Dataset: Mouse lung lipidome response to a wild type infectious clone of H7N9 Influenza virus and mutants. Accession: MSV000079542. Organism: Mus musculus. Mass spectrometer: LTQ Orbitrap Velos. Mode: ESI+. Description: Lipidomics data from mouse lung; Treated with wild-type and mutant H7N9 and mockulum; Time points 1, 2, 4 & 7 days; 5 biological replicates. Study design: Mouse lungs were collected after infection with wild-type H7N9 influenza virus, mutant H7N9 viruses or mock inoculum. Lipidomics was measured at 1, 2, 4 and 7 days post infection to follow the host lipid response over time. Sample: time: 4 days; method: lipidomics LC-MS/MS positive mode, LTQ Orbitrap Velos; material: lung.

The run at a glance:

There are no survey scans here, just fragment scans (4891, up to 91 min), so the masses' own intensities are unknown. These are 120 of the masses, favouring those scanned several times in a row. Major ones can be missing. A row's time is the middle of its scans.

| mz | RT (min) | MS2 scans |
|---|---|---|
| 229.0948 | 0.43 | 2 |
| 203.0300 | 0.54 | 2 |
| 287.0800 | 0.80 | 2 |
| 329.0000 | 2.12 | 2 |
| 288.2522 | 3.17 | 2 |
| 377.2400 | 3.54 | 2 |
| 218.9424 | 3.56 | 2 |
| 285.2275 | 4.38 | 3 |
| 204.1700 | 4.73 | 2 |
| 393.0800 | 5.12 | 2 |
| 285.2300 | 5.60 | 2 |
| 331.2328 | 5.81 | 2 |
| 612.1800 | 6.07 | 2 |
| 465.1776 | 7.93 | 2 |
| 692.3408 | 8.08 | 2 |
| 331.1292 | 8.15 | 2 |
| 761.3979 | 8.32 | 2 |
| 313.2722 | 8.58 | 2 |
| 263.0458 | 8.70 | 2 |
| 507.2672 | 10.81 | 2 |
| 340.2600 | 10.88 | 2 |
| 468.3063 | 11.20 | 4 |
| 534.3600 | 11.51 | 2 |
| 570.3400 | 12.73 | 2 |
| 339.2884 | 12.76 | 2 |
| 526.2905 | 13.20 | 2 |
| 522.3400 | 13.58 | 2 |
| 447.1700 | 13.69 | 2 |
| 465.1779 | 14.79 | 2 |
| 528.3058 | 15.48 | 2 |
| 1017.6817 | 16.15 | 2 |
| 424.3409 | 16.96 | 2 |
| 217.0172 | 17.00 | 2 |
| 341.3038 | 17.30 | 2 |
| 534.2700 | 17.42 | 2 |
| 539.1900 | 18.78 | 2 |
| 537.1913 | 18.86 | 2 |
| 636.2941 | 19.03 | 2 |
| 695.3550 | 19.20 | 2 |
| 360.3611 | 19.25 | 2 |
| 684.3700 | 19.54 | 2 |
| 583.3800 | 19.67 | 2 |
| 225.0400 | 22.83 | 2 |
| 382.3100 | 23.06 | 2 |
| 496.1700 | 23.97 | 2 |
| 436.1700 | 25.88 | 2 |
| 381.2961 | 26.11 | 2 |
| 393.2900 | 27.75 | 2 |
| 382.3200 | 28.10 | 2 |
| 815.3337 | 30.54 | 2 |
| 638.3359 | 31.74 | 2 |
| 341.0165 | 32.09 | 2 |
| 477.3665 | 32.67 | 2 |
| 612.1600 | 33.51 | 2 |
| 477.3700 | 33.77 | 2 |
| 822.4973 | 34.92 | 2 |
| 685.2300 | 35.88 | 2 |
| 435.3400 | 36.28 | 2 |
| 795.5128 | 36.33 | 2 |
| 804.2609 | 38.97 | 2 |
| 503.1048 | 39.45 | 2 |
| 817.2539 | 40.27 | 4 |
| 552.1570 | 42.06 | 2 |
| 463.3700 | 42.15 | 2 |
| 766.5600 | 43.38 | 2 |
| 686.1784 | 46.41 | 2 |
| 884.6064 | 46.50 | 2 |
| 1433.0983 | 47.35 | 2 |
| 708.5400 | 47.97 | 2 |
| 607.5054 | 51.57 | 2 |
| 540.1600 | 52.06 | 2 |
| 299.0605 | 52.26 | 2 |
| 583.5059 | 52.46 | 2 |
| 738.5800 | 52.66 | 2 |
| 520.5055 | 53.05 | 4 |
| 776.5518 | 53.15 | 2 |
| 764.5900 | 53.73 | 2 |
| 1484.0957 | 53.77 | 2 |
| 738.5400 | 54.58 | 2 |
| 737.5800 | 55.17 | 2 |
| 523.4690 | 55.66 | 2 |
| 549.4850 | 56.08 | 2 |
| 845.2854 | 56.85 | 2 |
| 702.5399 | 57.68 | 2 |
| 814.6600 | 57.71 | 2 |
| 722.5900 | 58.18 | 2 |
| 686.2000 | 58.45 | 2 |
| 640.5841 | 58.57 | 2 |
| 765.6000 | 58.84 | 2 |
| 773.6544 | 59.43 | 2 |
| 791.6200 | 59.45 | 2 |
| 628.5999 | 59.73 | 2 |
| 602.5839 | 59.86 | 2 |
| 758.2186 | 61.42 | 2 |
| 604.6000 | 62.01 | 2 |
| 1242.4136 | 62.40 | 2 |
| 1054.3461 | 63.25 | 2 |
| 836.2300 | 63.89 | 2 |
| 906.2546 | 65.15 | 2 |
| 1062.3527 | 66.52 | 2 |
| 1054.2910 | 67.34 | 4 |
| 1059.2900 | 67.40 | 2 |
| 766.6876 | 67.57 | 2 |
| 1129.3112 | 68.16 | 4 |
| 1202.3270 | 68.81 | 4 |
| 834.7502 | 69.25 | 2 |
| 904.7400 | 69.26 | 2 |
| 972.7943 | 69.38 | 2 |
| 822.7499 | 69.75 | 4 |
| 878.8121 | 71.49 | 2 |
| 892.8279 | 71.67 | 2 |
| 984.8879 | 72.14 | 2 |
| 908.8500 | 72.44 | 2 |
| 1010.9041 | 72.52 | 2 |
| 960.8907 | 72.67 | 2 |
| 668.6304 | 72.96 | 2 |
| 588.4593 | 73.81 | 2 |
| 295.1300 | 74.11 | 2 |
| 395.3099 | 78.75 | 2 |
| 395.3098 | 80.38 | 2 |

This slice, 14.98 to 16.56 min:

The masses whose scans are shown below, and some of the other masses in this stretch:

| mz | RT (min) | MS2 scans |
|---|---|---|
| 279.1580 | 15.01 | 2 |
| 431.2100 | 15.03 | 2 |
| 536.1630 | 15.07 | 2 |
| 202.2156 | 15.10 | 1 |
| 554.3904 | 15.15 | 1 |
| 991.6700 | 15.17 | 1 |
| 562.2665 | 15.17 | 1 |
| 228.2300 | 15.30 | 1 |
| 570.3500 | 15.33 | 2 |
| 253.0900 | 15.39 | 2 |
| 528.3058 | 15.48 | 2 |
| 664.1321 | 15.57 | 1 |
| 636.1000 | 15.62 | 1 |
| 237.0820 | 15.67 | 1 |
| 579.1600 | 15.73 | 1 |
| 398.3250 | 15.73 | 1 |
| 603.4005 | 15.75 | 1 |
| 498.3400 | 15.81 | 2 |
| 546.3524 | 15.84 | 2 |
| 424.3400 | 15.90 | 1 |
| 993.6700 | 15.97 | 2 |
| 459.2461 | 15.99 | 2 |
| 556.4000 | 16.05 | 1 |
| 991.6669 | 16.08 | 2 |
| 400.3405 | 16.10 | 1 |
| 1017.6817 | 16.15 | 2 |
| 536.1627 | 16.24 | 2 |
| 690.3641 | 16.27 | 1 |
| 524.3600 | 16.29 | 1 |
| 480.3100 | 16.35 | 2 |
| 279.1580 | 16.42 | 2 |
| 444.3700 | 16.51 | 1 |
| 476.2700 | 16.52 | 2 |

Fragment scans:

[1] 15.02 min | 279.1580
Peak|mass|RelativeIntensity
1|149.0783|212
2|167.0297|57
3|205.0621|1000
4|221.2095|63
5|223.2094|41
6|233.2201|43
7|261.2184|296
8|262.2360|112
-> Ion formula C16H23O4+; adduct and structure open. A better scan would help confirm this. Some main peaks are unassigned, so the spectrum may be mixed.

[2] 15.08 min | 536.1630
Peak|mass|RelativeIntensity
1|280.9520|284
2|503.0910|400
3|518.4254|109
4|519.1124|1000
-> Reads as siloxane background ion. A better scan would help confirm this. (p = 0.93)

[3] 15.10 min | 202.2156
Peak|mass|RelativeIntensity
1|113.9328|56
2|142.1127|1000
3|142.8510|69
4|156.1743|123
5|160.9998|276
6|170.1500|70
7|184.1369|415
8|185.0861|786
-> Ion formula probably C12H28NO+. Some main peaks are unassigned, so the spectrum may be mixed.

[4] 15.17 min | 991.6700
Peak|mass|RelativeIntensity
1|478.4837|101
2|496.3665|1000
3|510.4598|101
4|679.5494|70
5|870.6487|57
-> Tentatively the lipid LPC 16:0 or its isomer PC O-16:0 (C24H50NO7P, [2M+H]+). Another ion of the same compound would help confirm this. (p = 0.51)

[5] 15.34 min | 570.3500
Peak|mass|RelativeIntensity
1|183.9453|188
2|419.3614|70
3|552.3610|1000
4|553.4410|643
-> Ion formula C30H53NO7P+; adduct and structure open. A better scan would help confirm this. Some main peaks are unassigned, so the spectrum may be mixed.

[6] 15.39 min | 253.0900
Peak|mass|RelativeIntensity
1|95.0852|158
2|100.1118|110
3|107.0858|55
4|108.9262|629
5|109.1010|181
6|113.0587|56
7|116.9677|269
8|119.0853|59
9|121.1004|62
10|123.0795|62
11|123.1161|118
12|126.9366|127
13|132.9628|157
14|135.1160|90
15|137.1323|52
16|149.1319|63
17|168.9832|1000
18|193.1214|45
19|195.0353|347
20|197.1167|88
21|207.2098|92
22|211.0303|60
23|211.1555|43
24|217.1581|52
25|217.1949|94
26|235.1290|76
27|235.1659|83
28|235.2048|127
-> By mass alone: 149.1319 C11H17+, 135.1160 C10H15+, 123.1161 C9H15+, 121.1004 C9H13+, 119.0853 C9H11+, 109.1010 C8H13+, 107.0858 C8H11+, 95.0852 C7H11+.

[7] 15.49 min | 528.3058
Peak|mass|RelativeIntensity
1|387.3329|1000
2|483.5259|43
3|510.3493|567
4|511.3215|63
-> Ion formula C27H47NO7P+; adduct and structure open. A better scan would help confirm this.

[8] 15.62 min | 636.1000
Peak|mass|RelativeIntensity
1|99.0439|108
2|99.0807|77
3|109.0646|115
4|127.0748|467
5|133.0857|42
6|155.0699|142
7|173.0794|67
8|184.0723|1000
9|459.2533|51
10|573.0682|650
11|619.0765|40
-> By mass alone: 155.0699 C8H11O3+, 127.0748 C7H11O2+, 109.0646 C7H9O+, 99.0807 C6H11O+, 99.0439 C5H7O2+. Formula candidates: C23H26NO20+ 0.46.

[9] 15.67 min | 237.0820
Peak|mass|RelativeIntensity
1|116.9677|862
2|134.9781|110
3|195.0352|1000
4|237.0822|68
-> Reads as inorganic or metal-containing ion. (p = 0.93)

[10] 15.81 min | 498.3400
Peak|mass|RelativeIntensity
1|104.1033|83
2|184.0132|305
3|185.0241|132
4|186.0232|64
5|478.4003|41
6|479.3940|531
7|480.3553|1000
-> Ion formula probably C27H48NO7+. A better scan would help confirm this. Some main peaks are unassigned, so the spectrum may be mixed.

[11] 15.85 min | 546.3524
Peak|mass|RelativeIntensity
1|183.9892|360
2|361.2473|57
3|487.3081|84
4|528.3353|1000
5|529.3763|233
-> Ion formula C28H53NO7P+; adduct and structure open. A better scan would help confirm this.

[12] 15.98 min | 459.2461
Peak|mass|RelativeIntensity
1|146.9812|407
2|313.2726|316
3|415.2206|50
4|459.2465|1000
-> [M+Na]+ of C21H41O7P; a weak lead is C=COP(=O)(O)OCC(O)COC(=O)CCCCCCCCCCCCCCC or something close to it. (p = 0.51). Likely class: Glycerophospholipids.
Peaks:
459.2465 precursor
415.2206 C19H37NaO6P+ loss of C2H4O
313.2726 C19H37O3+ loss of C2H4NaO4P
146.9812 C2H5NaO4P+
Candidates for C21H41O7P [M+Na]+, with the chance of each:
C=COP(=O)(O)OCC(O)COC(=O)CCCCCCCCCCCCCCC, p=25%
CCCCCCCCCCCCCCCC(=O)OCC(O)COP1(=O)OCCO1 (in silico), p=10%
none of these, p=65%

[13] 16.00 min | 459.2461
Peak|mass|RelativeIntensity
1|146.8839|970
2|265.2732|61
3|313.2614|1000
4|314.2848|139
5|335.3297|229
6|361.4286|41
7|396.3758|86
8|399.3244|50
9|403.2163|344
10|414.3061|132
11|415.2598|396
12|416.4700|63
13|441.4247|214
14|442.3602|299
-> Ion formula probably C21H41NaO7P+. A better scan would help confirm this.

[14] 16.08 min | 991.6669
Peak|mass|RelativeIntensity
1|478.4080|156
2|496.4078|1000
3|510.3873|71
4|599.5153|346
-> Ion formula C48H101N2O14P2+; adduct and structure open. A better scan would help confirm this.

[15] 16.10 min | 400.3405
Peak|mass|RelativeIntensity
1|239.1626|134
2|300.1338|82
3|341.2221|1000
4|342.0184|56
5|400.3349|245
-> Ion formula C23H46NO4+; adduct and structure open. A better scan would help confirm this. Some main peaks are unassigned, so the spectrum may be mixed.

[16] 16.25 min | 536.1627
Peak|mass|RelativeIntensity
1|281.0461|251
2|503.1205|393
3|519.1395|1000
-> Reads as siloxane background ion. A better scan would help confirm this. (p = 0.93)

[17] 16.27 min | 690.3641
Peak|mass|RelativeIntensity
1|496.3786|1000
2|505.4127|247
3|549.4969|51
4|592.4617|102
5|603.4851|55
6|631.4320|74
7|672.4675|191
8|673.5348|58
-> Formula candidates: C37H56NO9S+ 0.25.

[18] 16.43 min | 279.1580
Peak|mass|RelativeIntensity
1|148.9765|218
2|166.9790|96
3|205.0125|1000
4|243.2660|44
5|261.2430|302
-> Ion formula C16H23O4+; adduct and structure open. A better scan would help confirm this. Some main peaks are unassigned, so the spectrum may be mixed.

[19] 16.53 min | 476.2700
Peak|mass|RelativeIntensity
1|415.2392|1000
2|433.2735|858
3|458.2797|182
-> Ion formula C21H44NNaO7P+; adduct and structure open. A better scan would help confirm this. Some main peaks are unassigned, so the spectrum may be mixed.

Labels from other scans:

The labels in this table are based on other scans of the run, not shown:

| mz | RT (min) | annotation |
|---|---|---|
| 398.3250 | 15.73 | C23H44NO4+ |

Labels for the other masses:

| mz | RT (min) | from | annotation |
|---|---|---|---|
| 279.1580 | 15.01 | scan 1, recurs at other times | probably C16H23O4+ (the spectrum may be mixed) (perhaps background, or a peak's tail) |
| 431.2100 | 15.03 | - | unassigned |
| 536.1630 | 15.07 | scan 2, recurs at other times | probably a siloxane background ion (perhaps background, or a peak's tail) |
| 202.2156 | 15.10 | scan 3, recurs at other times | tentatively C12H28NO+ (the spectrum may be mixed) (perhaps background, or a peak's tail) |
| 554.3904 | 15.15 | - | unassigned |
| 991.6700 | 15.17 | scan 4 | tentatively LPC 16:0 or its isomer PC O-16:0, C24H50NO7P [2M+H]+, often an added standard |
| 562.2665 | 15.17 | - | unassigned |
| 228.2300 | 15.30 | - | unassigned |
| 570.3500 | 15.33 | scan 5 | probably C30H53NO7P+ (the spectrum may be mixed) |
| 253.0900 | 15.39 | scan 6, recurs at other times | unassigned (perhaps background, or a peak's tail) |
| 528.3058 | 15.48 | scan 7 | probably C27H47NO7P+ |
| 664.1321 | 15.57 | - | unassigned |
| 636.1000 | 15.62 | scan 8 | unassigned |
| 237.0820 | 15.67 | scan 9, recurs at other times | probably an inorganic or metal-containing ion (perhaps background, or a peak's tail) |
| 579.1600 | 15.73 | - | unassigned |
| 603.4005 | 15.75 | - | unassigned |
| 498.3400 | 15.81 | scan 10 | tentatively C27H48NO7+ (the spectrum may be mixed) |
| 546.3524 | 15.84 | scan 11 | probably C28H53NO7P+ |
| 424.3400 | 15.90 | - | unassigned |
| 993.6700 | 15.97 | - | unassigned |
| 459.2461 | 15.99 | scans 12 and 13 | tentatively C=COP(=O)(O)OCC(O)COC(=O)CCCCCCCCCCCCCCC or an isomer, C21H41O7P [M+Na]+ |
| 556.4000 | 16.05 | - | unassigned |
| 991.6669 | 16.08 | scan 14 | probably C48H101N2O14P2+ |
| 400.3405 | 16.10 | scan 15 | probably C23H46NO4+ (the spectrum may be mixed) |
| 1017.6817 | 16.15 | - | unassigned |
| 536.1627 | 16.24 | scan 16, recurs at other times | probably a siloxane background ion (perhaps background, or a peak's tail) |
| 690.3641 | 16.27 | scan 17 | unassigned |
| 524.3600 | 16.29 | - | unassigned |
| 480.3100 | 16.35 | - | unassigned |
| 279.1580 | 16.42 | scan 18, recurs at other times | probably C16H23O4+ (the spectrum may be mixed) (perhaps background, or a peak's tail) |
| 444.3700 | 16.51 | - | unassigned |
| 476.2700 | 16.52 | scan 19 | probably C21H44NNaO7P+ (the spectrum may be mixed) |